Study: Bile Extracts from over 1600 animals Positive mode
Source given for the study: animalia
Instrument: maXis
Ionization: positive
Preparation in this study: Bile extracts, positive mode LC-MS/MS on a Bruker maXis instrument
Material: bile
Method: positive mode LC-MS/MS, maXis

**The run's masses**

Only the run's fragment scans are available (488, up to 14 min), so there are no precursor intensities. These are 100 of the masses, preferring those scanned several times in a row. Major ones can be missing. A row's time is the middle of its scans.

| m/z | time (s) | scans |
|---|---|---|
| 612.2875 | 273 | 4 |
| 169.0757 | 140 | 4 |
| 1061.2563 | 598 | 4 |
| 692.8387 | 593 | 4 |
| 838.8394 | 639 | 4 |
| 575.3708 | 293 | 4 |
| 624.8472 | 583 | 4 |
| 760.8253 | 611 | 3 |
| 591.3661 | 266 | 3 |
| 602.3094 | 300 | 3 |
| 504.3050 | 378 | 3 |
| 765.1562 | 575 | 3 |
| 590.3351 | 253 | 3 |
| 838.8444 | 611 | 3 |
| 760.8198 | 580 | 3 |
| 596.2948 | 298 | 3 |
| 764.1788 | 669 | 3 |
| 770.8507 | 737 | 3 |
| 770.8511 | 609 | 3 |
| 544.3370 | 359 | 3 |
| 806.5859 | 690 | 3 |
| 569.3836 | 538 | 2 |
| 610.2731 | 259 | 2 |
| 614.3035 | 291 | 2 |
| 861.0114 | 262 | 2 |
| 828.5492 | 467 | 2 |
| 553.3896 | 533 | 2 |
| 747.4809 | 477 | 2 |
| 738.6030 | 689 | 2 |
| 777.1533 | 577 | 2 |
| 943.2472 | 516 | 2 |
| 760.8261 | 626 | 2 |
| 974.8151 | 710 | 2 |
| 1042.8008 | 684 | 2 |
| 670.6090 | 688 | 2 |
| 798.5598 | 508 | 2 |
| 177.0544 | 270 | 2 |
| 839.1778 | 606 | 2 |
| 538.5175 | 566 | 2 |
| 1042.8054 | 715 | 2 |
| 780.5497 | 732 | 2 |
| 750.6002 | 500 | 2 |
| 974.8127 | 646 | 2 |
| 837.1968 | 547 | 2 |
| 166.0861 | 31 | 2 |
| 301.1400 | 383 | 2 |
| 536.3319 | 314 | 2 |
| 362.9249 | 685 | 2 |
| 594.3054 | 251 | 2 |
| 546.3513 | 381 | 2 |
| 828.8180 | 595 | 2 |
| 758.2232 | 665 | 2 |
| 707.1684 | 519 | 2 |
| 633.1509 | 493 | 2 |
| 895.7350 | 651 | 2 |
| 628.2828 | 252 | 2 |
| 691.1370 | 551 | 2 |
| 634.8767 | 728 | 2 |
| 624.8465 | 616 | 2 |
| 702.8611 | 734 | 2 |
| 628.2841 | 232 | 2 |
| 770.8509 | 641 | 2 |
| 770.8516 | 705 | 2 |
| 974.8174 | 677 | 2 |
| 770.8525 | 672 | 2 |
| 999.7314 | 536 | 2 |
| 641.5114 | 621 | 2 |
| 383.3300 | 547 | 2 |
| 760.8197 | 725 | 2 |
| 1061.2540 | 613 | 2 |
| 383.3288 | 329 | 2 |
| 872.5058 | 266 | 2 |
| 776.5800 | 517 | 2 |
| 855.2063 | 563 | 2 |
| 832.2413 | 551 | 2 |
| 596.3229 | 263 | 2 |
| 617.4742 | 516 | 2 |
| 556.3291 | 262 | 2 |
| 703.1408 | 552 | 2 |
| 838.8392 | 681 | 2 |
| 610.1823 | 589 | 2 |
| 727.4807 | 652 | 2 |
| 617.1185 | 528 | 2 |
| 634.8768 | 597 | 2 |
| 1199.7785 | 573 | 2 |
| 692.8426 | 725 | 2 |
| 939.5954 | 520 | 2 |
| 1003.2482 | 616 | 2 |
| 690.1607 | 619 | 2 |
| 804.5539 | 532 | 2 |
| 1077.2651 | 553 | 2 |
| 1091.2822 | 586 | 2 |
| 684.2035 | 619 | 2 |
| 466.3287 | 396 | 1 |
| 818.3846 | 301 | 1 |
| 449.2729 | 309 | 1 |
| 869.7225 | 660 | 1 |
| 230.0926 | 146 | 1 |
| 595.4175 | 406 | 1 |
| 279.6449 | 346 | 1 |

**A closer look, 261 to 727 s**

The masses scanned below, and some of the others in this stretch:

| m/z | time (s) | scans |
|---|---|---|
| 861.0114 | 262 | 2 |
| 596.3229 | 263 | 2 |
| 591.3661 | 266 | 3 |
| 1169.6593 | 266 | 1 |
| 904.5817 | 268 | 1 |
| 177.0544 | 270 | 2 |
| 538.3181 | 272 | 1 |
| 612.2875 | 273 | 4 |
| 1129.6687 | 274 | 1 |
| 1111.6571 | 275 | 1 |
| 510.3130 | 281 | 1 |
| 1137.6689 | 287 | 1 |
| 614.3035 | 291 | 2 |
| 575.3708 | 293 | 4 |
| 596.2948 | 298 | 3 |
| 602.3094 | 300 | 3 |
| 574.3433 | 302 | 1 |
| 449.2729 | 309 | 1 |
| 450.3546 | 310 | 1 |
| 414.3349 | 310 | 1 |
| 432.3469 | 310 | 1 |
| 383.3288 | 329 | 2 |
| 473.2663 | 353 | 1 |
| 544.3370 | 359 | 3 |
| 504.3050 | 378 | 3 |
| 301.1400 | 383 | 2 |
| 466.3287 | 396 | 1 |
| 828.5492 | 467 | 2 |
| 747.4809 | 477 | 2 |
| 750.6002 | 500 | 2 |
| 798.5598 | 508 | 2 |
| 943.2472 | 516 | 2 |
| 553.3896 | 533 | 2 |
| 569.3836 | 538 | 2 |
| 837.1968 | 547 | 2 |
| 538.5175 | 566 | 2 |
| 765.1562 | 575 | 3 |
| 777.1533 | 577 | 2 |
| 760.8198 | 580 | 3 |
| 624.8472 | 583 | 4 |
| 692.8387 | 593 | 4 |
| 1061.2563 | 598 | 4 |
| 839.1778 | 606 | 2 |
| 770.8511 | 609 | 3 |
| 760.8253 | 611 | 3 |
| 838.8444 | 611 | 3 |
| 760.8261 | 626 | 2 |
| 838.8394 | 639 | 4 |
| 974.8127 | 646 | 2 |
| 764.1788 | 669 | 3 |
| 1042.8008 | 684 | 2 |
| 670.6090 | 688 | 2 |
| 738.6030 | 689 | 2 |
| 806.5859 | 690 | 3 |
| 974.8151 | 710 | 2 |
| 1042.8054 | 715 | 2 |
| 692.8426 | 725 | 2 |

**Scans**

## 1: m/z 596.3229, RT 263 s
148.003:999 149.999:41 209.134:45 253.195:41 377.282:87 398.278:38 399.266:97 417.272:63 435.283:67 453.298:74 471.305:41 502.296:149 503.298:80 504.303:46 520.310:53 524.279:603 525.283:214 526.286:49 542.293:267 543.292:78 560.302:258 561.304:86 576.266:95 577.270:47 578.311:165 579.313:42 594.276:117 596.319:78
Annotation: [M+Na]+ of C29H51NO8S; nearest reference CC(CCC(O)C(C)C(=O)NCCS(=O)(=O)O)C1CCC2C3C(O)CC4CC(O)CCC4(C)C3CC(O)C12C, or a close isomer.
Assigned peaks:
596.319 precursor
578.311 C29H49NNaO7S+

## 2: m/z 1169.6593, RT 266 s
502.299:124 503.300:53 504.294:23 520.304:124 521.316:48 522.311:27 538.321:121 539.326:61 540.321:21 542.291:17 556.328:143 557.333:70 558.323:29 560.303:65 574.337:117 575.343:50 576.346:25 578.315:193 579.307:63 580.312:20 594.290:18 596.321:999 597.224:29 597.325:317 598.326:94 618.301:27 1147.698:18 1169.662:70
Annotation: Elutes with scan 1, and the two masses fit one molecule, C29H51NO8S, as [M+Na]+ there and [2M+Na]+ here. The ion is then C58H102N2NaO16S2+.

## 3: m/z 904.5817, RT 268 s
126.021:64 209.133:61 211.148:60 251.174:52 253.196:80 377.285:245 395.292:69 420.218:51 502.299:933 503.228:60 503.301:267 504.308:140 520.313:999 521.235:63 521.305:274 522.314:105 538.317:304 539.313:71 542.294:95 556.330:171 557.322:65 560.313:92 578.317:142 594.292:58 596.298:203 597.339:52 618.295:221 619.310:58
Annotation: Best ion formula, uncertain: C52H83NNaO10+. This ion alone may not settle the call. (p = 0.71).
Assigned peaks:
618.295 C34H45NNaO8+
560.313 C29H47NNaO8+
556.330 C32H46NO7+
522.314 C30H45NNaO5+
253.196 C19H25+
211.148 C16H19+
209.133 C16H17+

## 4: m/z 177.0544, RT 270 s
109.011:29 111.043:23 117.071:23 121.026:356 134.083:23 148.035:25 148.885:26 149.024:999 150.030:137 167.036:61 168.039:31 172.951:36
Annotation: Tentatively Monoethyl phthalate, CCOC(=O)c1ccccc1C(=O)O (C10H10O4, [M+H-H2O]+). (p = 0.56). Likely class: Benzene and substituted derivatives. A better scan would help confirm this.
Structure candidates for C10H10O4 [M+H-H2O]+, most likely first:
Monoethyl phthalate, CCOC(=O)c1ccccc1C(=O)O (0.56)
something else (0.44)
Assigned peaks:
149.024 C8H5O3+

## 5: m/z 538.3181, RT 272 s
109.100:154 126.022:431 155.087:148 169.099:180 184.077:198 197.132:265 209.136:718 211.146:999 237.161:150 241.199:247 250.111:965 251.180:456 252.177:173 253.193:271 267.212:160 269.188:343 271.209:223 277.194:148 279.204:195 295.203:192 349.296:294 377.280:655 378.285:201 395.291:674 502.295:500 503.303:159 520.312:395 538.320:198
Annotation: Best ion formula, uncertain: C29H48NO6S+. (p = 0.82). Likely class: Steroids and steroid derivatives.
Assigned peaks:
538.320 precursor
520.312 C29H46NO5S+
502.295 C29H44NO4S+
395.291 C27H39O2+
377.280 C27H37O+
349.296 C19H41O5+
295.203 C21H27O+
277.194 C21H25+
271.209 C16H31OS+
269.188 C19H25O+
253.193 C19H25+
250.111 C10H20NO4S+
241.199 C15H29S+
237.161 C18H21+
211.146 C16H19+
197.132 C15H17+
184.077 C9H14NOS+
155.087 C12H11+
126.022 C2H8NO3S+
109.100 C8H13+

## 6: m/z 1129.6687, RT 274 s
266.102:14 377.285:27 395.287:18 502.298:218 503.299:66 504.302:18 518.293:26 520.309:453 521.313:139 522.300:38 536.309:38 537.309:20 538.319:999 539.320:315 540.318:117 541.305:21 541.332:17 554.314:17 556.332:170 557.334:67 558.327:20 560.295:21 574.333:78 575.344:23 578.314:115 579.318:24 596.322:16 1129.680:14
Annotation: Best ion formula, uncertain: C58H101N2O15S2+. This ion alone may not settle the call. Much of the strong signal is not assigned to this ion.

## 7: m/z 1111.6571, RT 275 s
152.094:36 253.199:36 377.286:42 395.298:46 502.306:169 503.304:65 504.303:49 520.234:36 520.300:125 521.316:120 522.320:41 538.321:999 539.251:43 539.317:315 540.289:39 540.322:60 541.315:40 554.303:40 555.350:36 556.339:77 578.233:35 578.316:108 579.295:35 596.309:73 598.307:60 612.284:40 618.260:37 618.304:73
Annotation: Best ion formula, uncertain: C58H99N2O14S2+. A better scan would help confirm this. Much of the strong signal is not assigned to this ion.

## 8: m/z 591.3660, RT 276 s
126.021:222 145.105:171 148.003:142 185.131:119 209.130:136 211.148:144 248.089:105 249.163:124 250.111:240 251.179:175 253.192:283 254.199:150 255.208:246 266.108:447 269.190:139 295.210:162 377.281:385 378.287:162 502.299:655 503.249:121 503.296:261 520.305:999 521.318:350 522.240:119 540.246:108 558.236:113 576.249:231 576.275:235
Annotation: This mass peaks at the same time as that of scan 1, and the two masses fit one molecule, C29H51NO8S, as [M+Na]+ there and [M+NH4]+ here. [M+NH4]+ of C29H51NO8S; a weak lead is CC(CCC(O)C(C)C(=O)NCCS(=O)(=O)O)C1CCC2C3C(O)CC4CC(O)CCC4(C)C3CC(O)C12C or something close to it. (p = 0.64). Likely class: Steroids and steroid derivatives.
Assigned peaks:
521.318 C26H49O8S+
520.305 C29H46NO5S+
503.296 C28H43N2O4S+
502.299 C29H44NO4S+
269.190 C19H25O+
250.111 C10H20NO4S+
248.089 C13H14NO4+
211.148 C16H19+
185.131 C14H17+
145.105 C8H17S+
126.021 C2H8NO3S+

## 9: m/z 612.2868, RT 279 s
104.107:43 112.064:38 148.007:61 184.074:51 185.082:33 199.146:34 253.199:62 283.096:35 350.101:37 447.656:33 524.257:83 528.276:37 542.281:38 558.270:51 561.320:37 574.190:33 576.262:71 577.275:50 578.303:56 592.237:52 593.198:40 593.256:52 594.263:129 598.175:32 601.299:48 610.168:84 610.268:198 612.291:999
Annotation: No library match. Formula: undetermined. Losses from the precursor: H2S to 578.303, 2 H2O to 576.262. Low-mass fragments fit 104.107 C5H14NO+.

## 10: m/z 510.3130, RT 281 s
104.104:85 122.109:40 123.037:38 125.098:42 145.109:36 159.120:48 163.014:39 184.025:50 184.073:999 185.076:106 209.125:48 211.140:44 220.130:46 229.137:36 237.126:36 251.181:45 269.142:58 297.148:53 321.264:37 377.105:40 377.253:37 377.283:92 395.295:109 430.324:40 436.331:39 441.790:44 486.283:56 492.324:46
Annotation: Best ion formula, uncertain: C24H49NO8P+. (p = 0.53). Likely class: Glycerophospholipids.
Assigned peaks:
297.148 C12H26O6P+
251.181 C19H23+
184.025 C7H6NO5+

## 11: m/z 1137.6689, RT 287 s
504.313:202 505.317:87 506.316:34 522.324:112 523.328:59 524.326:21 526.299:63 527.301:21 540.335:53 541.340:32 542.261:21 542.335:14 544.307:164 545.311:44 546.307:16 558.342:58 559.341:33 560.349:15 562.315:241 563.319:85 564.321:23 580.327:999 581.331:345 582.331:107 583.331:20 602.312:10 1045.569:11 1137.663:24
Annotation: Best ion formula, uncertain: C58H102N2NaO14S2+. Much of the strong signal is not assigned to this ion.

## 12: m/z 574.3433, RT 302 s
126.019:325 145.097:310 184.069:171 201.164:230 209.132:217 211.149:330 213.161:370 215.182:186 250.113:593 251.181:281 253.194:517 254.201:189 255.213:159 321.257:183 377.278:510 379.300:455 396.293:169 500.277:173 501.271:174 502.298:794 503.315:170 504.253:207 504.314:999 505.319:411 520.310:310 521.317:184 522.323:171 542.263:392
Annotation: Best ion formula, uncertain: C29H52NO8S+. (p = 0.61). Likely class: Steroids and steroid derivatives.
Assigned peaks:
521.317 C26H49O8S+
520.310 C29H46NO5S+
502.298 C29H44NO4S+
321.257 C21H37S+
253.194 C19H25+
215.182 C13H27S+
213.161 C16H21+
211.149 C16H19+
209.132 C16H17+
201.164 C15H21+
126.019 C5H4NO3+

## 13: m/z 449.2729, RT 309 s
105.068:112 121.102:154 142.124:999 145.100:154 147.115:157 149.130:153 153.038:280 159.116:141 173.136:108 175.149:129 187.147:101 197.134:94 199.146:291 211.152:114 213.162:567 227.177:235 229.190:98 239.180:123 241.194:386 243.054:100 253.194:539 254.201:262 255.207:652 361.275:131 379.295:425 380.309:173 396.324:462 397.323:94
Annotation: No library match. Formula: undetermined. Low-mass fragments fit 142.124 C8H16NO+, 121.102 C9H13+.

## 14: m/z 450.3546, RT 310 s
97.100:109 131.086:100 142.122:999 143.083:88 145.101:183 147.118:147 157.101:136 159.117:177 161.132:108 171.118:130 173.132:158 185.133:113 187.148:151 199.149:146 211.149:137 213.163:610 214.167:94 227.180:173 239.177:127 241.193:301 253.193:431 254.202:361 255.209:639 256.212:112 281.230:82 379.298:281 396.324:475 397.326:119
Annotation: Best ion formula, uncertain: C27H48NO4+. (p = 0.89). Likely class: Steroids and steroid derivatives.
Assigned peaks:
396.324 C27H42NO+
379.298 C27H39O+
241.193 C18H25+
239.177 C18H23+
227.180 C17H23+
213.163 C16H21+
211.149 C16H19+
199.149 C15H19+
187.148 C14H19+
185.133 C14H17+
173.132 C13H17+
171.118 C13H15+
161.132 C12H17+
159.117 C12H15+
157.101 C12H13+
147.118 C11H15+
145.101 C11H13+
142.122 C8H16NO+
131.086 C10H11+
97.100 C7H13+

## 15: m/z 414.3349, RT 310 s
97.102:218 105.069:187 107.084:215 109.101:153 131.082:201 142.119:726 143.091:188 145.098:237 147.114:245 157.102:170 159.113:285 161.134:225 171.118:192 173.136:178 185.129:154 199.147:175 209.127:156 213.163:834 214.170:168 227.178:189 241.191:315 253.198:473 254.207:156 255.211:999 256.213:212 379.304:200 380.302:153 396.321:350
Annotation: Best ion formula, uncertain: C27H44NO2+. Much of the strong signal is not assigned to this ion.

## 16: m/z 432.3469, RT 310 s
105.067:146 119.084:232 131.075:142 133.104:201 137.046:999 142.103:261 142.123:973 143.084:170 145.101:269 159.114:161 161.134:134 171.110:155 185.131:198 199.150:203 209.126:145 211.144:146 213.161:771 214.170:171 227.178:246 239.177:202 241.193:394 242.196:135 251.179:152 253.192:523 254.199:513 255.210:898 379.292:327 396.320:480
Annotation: Best ion formula, uncertain: C27H46NO3+. (p = 0.80).
Assigned peaks:
255.210 C19H27+
241.193 C18H25+
227.178 C17H23+
213.161 C16H21+
185.131 C14H17+
145.101 C11H13+
143.084 C11H11+
142.123 C8H16NO+
119.084 C9H11+

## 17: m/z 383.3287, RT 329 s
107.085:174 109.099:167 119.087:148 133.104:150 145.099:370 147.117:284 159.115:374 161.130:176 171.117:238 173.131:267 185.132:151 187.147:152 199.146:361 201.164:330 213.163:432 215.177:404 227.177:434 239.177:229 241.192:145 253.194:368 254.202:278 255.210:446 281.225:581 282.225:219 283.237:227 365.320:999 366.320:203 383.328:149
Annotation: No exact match. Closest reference: trihydroxycholestanoic acid, CC(CCCC(C)C1CCC2C3C(O)CC4CC(O)CCC4(C)C3CC(O)C12C)C(=O)O ([M+H-2H2O]+ 415.3207), shifted by -31.9898 (-O2). Ion formula C27H43O+. The scaffold is a hypothesis.
Assigned peaks:
383.328 precursor
365.320 C27H41+
255.210 C19H27+
253.194 C19H25+
241.192 C18H25+
239.177 C18H23+
227.177 C17H23+
215.177 C16H23+
213.163 C16H21+
201.164 C15H21+
199.146 C15H19+
187.147 C14H19+
185.132 C14H17+
173.131 C13H17+
171.117 C13H15+
159.115 C12H15+
147.117 C11H15+
145.099 C11H13+
119.087 C9H11+
107.085 C8H11+

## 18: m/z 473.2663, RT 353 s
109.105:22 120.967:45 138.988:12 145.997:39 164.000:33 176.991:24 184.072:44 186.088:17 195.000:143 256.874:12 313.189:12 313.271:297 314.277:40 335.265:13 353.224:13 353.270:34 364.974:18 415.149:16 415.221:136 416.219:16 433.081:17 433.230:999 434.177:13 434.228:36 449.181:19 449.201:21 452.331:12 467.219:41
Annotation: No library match. Candidate ion formulas, none certain: C24H42O7P+, score 0.12.

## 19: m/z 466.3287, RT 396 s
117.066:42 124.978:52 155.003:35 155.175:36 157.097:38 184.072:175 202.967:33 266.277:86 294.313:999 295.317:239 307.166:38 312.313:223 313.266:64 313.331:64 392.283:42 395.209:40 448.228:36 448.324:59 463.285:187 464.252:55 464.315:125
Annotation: Ion formula C23H49NO6P+; adduct and structure open. (p = 0.97). Likely class: Glycerophospholipids.
Assigned peaks:
294.313 C20H40N+
184.072 C5H15NO4P+

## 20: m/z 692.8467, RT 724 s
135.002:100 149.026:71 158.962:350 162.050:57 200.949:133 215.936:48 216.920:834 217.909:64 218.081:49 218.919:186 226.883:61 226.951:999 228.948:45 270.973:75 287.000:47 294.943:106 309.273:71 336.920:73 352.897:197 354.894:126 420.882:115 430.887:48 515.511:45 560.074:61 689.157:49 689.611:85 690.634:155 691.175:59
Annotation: Likely inorganic or metal-containing ion. (p = 0.80)

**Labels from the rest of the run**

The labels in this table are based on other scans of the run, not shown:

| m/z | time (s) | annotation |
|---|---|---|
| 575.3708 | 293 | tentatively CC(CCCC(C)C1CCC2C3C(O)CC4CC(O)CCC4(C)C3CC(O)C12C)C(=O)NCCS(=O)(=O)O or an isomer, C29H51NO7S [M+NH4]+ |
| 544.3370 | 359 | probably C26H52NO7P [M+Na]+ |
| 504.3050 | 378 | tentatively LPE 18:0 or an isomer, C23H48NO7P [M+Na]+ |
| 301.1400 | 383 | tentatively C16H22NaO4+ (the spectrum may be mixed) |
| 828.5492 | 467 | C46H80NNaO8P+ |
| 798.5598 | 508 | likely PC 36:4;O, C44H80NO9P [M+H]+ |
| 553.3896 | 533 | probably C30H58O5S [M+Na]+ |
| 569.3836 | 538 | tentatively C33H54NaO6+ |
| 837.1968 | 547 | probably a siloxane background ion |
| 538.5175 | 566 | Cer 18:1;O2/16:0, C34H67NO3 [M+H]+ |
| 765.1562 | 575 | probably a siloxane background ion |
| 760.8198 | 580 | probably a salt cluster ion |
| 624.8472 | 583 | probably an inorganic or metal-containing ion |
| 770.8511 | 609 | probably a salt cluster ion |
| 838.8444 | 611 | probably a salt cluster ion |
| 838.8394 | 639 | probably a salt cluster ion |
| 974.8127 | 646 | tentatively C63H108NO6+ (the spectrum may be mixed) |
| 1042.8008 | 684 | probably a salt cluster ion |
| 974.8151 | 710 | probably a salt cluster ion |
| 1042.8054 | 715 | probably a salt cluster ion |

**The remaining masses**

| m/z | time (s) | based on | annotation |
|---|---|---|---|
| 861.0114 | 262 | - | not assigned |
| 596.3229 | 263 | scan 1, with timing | probably [M+Na]+ of the molecule that gives 591.3661 (C29H51NO8S) |
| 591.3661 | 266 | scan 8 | tentatively CC(CCC(O)C(C)C(=O)NCCS(=O)(=O)O)C1CCC2C3C(O)CC4CC(O)CCC4(C)C3CC(O)C12C or an isomer, C29H51NO8S [M+NH4]+ |
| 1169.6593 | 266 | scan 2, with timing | probably [2M+Na]+ of the molecule that gives 591.3661 (C29H51NO8S) |
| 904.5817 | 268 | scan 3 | tentatively C52H83NNaO10+ |
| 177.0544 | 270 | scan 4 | tentatively Monoethyl phthalate, C10H10O4 [M+H-H2O]+, usually a lab contaminant |
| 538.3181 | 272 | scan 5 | tentatively C29H48NO6S+ |
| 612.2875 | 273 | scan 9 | not assigned |
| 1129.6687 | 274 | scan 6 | tentatively C58H101N2O15S2+ (the spectrum may be mixed) |
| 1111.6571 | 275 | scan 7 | tentatively C58H99N2O14S2+ (the spectrum may be mixed) |
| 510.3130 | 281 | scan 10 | tentatively C24H49NO8P+ |
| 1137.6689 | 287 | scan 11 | tentatively C58H102N2NaO14S2+ (the spectrum may be mixed) |
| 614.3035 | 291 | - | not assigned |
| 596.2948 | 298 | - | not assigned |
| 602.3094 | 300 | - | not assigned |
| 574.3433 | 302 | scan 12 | tentatively C29H52NO8S+ |
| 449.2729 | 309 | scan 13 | not assigned |
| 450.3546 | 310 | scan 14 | tentatively C27H48NO4+ |
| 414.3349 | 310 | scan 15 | tentatively C27H44NO2+ (the spectrum may be mixed) |
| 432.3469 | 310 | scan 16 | tentatively C27H46NO3+ |
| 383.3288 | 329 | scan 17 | C27H43O+ |
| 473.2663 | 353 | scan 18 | not assigned |
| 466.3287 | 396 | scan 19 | C23H49NO6P+ |
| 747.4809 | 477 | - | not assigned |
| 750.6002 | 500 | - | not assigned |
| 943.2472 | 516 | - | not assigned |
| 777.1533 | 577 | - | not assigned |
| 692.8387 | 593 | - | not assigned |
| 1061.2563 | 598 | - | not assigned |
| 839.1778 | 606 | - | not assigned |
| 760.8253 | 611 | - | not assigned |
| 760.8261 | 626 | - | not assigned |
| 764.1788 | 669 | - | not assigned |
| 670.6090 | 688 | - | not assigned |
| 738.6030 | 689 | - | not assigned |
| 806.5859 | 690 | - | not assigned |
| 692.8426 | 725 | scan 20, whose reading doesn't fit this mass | not assigned |

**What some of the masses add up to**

- At 266 s, 3 masses probably come from one molecule, tentatively CC(CCC(O)C(C)C(=O)NCCS(=O)(=O)O)C1CCC2C3C(O)CC4CC(O)CCC4(C)C3CC(O)C12C or an isomer (C29H51NO8S): 591.3661 [M+NH4]+, 596.3229 [M+Na]+ and 1169.6593 [2M+Na]+.